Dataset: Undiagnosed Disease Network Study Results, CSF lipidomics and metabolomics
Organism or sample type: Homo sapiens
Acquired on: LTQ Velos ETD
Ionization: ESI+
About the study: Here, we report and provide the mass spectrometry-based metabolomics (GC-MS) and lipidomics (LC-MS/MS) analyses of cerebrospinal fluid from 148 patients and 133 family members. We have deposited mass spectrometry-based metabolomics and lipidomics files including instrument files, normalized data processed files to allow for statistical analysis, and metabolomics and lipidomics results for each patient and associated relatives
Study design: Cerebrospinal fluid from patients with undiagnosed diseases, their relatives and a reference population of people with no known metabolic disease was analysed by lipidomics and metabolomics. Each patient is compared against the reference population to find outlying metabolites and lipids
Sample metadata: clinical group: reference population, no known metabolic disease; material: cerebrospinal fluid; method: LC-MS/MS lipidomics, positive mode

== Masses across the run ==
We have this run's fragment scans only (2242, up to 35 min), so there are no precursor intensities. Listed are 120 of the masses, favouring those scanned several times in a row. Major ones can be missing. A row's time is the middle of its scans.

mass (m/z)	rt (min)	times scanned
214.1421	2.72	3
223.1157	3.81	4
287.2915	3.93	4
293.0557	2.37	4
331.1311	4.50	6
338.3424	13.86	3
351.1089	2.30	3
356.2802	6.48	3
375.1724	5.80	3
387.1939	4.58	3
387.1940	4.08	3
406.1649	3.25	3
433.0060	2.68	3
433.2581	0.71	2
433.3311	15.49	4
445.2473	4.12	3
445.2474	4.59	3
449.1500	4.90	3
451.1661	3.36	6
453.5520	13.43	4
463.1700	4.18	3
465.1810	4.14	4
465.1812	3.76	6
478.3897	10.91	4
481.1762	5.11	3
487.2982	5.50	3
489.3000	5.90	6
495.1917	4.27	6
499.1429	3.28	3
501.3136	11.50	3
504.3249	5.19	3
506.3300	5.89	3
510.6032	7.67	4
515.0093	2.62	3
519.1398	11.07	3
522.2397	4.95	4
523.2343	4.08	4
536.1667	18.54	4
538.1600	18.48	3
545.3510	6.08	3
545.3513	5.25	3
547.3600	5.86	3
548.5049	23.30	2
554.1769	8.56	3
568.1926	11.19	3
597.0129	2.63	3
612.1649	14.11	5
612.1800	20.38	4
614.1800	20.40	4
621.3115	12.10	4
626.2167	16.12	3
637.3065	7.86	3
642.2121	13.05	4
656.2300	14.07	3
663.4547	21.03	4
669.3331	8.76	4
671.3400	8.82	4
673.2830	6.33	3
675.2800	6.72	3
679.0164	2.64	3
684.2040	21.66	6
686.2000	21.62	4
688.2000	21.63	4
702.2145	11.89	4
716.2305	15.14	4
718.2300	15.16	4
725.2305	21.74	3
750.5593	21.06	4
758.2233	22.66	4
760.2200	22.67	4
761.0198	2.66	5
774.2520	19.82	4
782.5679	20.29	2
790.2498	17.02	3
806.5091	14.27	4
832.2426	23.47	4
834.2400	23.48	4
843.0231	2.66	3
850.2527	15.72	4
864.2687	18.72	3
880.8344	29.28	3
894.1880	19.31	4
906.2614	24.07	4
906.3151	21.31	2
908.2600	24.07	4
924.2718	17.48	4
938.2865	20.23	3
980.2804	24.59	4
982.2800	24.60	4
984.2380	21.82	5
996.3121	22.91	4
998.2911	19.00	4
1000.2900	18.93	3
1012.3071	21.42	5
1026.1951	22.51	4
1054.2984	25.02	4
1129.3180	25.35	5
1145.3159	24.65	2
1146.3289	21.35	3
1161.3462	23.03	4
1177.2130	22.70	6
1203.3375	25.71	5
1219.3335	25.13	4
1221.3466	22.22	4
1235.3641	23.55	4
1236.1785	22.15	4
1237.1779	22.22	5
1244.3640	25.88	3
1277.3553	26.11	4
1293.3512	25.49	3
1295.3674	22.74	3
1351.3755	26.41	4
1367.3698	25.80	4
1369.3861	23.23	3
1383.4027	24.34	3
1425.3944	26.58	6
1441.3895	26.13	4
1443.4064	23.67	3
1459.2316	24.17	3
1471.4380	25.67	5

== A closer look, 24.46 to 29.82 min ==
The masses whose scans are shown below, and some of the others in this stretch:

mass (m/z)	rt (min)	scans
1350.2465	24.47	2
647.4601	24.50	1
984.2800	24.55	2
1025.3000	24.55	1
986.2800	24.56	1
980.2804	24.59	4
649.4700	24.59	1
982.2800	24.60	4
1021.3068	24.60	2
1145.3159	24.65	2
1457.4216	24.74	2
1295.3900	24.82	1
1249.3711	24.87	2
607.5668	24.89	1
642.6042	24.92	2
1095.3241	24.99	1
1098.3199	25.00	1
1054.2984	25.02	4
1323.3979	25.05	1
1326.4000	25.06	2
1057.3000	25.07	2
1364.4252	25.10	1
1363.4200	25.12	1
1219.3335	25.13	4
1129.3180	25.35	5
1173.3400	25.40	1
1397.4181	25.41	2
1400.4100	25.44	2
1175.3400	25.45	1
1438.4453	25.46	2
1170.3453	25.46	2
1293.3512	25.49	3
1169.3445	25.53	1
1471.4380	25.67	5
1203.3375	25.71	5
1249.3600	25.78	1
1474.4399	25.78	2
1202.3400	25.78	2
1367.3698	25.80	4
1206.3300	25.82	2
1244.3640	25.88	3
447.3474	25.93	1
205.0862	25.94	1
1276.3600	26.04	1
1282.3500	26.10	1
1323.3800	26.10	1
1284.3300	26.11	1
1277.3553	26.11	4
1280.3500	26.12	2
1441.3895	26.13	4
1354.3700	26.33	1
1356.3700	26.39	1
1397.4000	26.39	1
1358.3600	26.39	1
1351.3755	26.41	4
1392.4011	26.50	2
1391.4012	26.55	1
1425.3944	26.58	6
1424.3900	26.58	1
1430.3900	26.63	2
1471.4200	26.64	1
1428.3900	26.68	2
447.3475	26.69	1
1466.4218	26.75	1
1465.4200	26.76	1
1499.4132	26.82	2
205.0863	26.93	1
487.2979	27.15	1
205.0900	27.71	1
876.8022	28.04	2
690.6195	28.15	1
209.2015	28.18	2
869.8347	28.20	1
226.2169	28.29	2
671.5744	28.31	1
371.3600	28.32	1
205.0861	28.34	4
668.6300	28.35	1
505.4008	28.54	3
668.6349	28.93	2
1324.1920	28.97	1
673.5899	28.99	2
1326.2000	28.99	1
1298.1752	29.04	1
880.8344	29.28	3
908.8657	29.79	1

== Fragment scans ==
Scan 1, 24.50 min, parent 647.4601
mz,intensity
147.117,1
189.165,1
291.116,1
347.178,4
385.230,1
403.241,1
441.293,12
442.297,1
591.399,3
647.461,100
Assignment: Neutral losses: C4H8 to 591.399. Tentatively Irgafos 168, CC(C)(C)c1ccc(OP(Oc2ccc(C(C)(C)C)cc2C(C)(C)C)Oc2ccc(C(C)(C)C)cc2C(C)(C)C)c(C(C)(C)C)c1 (C42H63O3P, [M+H]+).
Ranked candidates for C42H63O3P [M+H]+: 61% Irgafos 168, CC(C)(C)c1ccc(OP(Oc2ccc(C(C)(C)C)cc2C(C)(C)C)Oc2ccc(C(C)(C)C)cc2C(C)(C)C)c(C(C)(C)C)c1; 7% tris(3,5-ditert-butylphenyl) phosphite, CC(C)(C)c1cc(OP(Oc2cc(C(C)(C)C)cc(C(C)(C)C)c2)Oc2cc(C(C)(C)C)cc(C(C)(C)C)c2)cc(C(C)(C)C)c1; 32% none of these

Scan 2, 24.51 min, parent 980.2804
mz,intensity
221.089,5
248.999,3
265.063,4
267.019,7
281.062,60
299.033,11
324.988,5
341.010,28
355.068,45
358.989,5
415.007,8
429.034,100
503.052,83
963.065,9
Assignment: Likely siloxane background ion. A better scan would help confirm this.

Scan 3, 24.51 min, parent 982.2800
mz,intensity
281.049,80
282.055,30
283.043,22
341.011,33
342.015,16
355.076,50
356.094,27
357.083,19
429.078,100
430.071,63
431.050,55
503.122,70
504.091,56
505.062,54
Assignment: Likely siloxane background ion. A better scan would help confirm this.

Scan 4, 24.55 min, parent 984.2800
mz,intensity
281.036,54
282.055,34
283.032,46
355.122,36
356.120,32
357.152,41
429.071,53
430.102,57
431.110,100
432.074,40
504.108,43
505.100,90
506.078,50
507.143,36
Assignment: Likely siloxane background ion. A better scan would help confirm this.

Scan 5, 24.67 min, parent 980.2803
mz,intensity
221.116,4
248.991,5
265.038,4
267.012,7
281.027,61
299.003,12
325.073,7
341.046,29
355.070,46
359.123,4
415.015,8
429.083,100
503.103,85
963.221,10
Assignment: Likely siloxane background ion. A better scan would help confirm this.

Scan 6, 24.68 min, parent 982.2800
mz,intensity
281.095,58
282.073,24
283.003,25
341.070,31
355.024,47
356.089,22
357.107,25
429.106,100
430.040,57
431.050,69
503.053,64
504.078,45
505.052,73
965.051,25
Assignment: Likely siloxane background ion. A better scan would help confirm this.

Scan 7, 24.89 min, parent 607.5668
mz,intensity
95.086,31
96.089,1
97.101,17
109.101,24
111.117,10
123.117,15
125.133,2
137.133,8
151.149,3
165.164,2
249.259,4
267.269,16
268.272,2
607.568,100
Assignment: The ion is C39H75O4+.

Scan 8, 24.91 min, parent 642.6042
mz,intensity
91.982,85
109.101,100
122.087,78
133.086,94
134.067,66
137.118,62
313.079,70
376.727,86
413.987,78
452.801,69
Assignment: C39H80NO5+; most likely C39H76O5 as [M+NH4]+. No structure assigned.

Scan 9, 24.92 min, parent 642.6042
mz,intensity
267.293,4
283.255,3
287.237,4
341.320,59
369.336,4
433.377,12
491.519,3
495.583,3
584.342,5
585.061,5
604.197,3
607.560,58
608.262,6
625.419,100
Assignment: The ion is C39H80NO5+.

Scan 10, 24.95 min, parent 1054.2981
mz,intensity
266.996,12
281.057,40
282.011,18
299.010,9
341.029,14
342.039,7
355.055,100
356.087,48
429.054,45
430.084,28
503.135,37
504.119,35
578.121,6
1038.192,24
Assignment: Likely siloxane background ion. A better scan would help confirm this.

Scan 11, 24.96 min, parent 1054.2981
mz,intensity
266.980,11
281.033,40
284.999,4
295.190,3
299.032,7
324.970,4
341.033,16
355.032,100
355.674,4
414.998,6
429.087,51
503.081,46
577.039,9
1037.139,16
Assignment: Likely siloxane background ion. A better scan would help confirm this.

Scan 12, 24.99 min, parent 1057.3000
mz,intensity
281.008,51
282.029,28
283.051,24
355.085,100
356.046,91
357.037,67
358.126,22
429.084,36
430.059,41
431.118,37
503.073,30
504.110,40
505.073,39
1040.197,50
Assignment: Likely siloxane background ion. A better scan would help confirm this.

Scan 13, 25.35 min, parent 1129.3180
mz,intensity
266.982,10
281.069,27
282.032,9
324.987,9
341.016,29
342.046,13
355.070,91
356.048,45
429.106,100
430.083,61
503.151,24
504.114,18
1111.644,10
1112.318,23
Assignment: Likely siloxane background ion. A better scan would help confirm this.

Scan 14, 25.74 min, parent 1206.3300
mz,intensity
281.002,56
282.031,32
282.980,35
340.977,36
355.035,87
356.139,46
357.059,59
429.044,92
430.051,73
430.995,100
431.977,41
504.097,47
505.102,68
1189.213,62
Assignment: Likely siloxane background ion. A better scan would help confirm this.

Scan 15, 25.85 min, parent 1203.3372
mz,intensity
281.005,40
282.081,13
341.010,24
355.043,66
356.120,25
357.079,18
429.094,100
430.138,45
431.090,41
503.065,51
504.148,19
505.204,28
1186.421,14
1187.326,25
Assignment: Likely siloxane background ion. A better scan would help confirm this.

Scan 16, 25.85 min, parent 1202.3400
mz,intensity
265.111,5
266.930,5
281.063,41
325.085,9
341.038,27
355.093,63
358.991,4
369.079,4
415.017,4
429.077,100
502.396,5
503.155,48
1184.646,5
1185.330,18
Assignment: Likely siloxane background ion. A better scan would help confirm this.

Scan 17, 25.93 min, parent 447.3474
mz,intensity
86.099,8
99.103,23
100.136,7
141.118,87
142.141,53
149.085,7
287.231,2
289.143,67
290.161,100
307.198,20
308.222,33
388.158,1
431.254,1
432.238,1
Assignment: Tentative composition C28H47O4+. A better scan would help confirm this. Much of the strong signal is not assigned to this ion.

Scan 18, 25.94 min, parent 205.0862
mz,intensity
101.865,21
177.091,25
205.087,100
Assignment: Neutral losses: CO to 177.091. Tentative composition C12H13O3+. A better scan would help confirm this.

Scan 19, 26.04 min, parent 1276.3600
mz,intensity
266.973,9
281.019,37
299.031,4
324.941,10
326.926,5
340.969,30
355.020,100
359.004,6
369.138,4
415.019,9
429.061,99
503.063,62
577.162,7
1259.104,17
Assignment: Likely siloxane background ion. A better scan would help confirm this.

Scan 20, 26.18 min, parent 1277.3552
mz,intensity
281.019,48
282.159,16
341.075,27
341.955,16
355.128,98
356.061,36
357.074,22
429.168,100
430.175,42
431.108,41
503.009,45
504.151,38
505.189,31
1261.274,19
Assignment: Likely siloxane background ion. A better scan would help confirm this.

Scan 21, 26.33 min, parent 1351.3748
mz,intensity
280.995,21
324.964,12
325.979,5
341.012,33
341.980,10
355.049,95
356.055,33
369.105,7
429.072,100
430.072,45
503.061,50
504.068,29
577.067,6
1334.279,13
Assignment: Likely siloxane background ion. A better scan would help confirm this.

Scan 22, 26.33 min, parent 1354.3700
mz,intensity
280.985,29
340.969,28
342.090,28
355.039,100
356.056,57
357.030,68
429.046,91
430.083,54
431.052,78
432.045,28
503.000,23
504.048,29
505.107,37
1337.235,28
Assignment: Likely siloxane background ion. A better scan would help confirm this.

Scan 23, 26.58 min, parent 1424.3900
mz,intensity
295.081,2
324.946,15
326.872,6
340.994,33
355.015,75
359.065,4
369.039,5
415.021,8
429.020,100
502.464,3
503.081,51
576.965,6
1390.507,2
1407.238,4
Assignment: Likely siloxane background ion. A better scan would help confirm this.

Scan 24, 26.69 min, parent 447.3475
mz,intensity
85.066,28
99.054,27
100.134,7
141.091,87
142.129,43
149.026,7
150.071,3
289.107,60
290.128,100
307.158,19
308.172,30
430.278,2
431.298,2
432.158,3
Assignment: Tentative composition C28H47O4+. Much of the strong signal is not assigned to this ion.

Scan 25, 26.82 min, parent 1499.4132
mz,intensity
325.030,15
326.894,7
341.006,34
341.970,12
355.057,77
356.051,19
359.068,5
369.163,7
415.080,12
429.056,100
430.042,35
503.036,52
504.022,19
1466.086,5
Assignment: Likely siloxane background ion. A better scan would help confirm this.

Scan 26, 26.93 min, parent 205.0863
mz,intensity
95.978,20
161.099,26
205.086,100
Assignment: Tentative composition C12H13O3+. A better scan would help confirm this.

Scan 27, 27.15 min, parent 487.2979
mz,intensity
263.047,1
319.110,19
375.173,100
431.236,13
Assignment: Neutral losses: C4H8 to 431.236. Tentatively CC(C)(C)c1cc2c(c(C(C)(C)C)c1)OP(=O)(O)Oc1c(cc(C(C)(C)C)cc1C(C)(C)C)C2 (C29H43O4P, [M+H]+). Likely class: Organic phosphoric acids and derivatives.
Ranked candidates for C29H43O4P [M+H]+: 54% CC(C)(C)c1cc2c(c(C(C)(C)C)c1)OP(=O)(O)Oc1c(cc(C(C)(C)C)cc1C(C)(C)C)C2; 4% CC(C)(C)c1ccc2c(C(C)(C)C)c1Cc1c(C(C)(C)C)ccc(c1C(C)(C)C)OP(=O)(O)O2; 4% COP1(=O)Oc2c(cc(C(C)(C)C)cc2C(C)(C)C)-c2cc(C(C)(C)C)cc(C(C)(C)C)c2O1; 4% CC(C)(C)c1cc2c(c(C(C)(C)C)c1)Cc1c(cc(C(C)(C)C)cc1C(C)(C)C)OP(=O)(O)O2; 34% none of these

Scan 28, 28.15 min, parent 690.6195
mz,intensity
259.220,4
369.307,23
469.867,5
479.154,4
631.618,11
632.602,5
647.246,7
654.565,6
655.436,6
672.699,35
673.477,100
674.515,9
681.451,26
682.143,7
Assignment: Tentative composition C47H80NO2+. A better scan would help confirm this.

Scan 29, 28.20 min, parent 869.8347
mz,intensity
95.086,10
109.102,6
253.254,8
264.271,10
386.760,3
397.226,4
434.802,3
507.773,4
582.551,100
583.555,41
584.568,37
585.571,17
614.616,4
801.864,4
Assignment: Low-mass fragments fit 109.102 C8H13+, 95.086 C7H11+. No formula scored well. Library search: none.

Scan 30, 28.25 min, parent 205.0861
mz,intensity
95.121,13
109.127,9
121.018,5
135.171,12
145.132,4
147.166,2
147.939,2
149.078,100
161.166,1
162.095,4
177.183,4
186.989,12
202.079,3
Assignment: Tentative composition C12H13O3+. A better scan would help confirm this. Much of the strong signal is not assigned to this ion.

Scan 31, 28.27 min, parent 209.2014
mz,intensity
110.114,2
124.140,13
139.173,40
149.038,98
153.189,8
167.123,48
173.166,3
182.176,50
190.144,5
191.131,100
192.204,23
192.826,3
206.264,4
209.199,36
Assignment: The ion is C13H25N2+. A better scan would help confirm this. Much of the strong signal is not assigned to this ion.

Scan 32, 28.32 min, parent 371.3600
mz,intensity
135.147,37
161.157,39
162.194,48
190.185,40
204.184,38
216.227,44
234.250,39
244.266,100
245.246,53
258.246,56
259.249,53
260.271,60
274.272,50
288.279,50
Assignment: No formula scored well. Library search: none.

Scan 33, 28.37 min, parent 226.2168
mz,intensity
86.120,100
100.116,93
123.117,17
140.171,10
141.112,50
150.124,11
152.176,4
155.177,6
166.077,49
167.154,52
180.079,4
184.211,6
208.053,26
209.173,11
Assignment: Tentative composition C14H28NO+. A better scan would help confirm this. Much of the strong signal is not assigned to this ion.

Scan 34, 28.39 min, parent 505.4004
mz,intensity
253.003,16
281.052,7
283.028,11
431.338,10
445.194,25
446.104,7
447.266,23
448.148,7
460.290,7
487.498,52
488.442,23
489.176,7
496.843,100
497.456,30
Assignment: Tentative composition C30H53N2O4+. A better scan would help confirm this. Much of the strong signal is not assigned to this ion.

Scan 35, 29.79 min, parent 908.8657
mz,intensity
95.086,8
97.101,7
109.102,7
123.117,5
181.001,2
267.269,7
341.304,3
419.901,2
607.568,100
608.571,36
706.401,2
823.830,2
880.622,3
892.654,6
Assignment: Lipid: TG 54:0 (C57H110O6, [M+NH4]+).

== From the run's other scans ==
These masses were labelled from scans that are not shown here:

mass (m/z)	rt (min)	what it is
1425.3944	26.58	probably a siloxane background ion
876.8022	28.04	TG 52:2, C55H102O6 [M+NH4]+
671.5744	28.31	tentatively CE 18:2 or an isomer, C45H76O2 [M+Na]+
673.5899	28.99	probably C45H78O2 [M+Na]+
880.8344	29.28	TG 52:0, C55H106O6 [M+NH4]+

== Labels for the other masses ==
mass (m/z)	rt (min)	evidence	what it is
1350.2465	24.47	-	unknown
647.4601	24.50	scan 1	tentatively Irgafos 168, C42H63O3P [M+H]+, usually a lab contaminant
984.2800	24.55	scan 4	probably a siloxane background ion
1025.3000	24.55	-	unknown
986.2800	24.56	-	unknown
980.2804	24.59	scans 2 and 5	probably a siloxane background ion
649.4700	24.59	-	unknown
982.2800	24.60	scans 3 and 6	probably a siloxane background ion
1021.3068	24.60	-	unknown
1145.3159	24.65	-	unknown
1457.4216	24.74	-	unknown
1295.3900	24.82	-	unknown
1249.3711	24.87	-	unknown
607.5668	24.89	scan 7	C39H75O4+
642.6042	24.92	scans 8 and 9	probably C39H76O5 [M+NH4]+
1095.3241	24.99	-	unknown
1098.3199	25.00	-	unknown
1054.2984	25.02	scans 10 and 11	probably a siloxane background ion
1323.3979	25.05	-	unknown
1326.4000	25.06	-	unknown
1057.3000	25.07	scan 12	probably a siloxane background ion
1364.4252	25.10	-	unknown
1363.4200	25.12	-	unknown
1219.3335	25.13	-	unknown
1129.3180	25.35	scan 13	probably a siloxane background ion
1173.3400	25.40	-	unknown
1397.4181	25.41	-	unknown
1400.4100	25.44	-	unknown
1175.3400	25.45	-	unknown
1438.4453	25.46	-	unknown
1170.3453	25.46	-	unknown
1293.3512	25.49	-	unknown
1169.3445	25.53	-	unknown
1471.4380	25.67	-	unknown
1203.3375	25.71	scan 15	probably a siloxane background ion
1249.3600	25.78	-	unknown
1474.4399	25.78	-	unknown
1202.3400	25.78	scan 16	probably a siloxane background ion
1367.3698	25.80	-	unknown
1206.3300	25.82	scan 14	probably a siloxane background ion
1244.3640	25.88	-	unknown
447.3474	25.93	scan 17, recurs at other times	tentatively C28H47O4+ (the spectrum may be mixed) (perhaps background, or a peak's tail)
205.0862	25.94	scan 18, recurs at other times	tentatively C12H13O3+ (perhaps background, or a peak's tail)
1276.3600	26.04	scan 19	probably a siloxane background ion
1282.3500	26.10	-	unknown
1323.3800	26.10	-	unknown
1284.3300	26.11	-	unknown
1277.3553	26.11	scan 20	probably a siloxane background ion
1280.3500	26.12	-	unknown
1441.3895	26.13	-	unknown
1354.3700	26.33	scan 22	probably a siloxane background ion
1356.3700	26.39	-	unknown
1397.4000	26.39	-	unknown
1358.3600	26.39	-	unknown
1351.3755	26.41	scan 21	probably a siloxane background ion
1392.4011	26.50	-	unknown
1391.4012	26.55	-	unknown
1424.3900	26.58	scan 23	probably a siloxane background ion
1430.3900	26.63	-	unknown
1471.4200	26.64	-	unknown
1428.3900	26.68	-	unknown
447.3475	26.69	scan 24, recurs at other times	tentatively C28H47O4+ (the spectrum may be mixed) (perhaps background, or a peak's tail)
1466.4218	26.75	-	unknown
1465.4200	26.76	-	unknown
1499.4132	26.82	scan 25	probably a siloxane background ion
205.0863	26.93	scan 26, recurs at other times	tentatively C12H13O3+ (perhaps background, or a peak's tail)
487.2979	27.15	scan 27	tentatively CC(C)(C)c1cc2c(c(C(C)(C)C)c1)OP(=O)(O)Oc1c(cc(C(C)(C)C)cc1C(C)(C)C)C2, C29H43O4P [M+H]+, usually a lab contaminant
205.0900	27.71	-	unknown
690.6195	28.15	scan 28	tentatively C47H80NO2+
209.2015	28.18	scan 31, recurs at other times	probably C13H25N2+ (the spectrum may be mixed) (perhaps background, or a peak's tail)
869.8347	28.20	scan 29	unknown
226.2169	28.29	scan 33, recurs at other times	tentatively C14H28NO+ (the spectrum may be mixed) (perhaps background, or a peak's tail)
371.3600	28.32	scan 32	unknown
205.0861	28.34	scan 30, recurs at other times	tentatively C12H13O3+ (the spectrum may be mixed) (perhaps background, or a peak's tail)
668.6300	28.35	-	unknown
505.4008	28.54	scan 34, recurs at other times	tentatively C30H53N2O4+ (the spectrum may be mixed) (perhaps background, or a peak's tail)
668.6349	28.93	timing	probably [M+NH4]+ of the molecule that gives 673.5899 (C45H78O2)
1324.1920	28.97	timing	probably [2M+Na]+ of the molecule that gives 673.5899 (C45H78O2)
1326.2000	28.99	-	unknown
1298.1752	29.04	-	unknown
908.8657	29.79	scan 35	TG 54:0, C57H110O6 [M+NH4]+

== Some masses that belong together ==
- At 28.99 min, 3 masses probably come from one molecule, C45H78O2: 673.5899 [M+Na]+, 668.6349 [M+NH4]+ and 1324.1920 [2M+Na]+.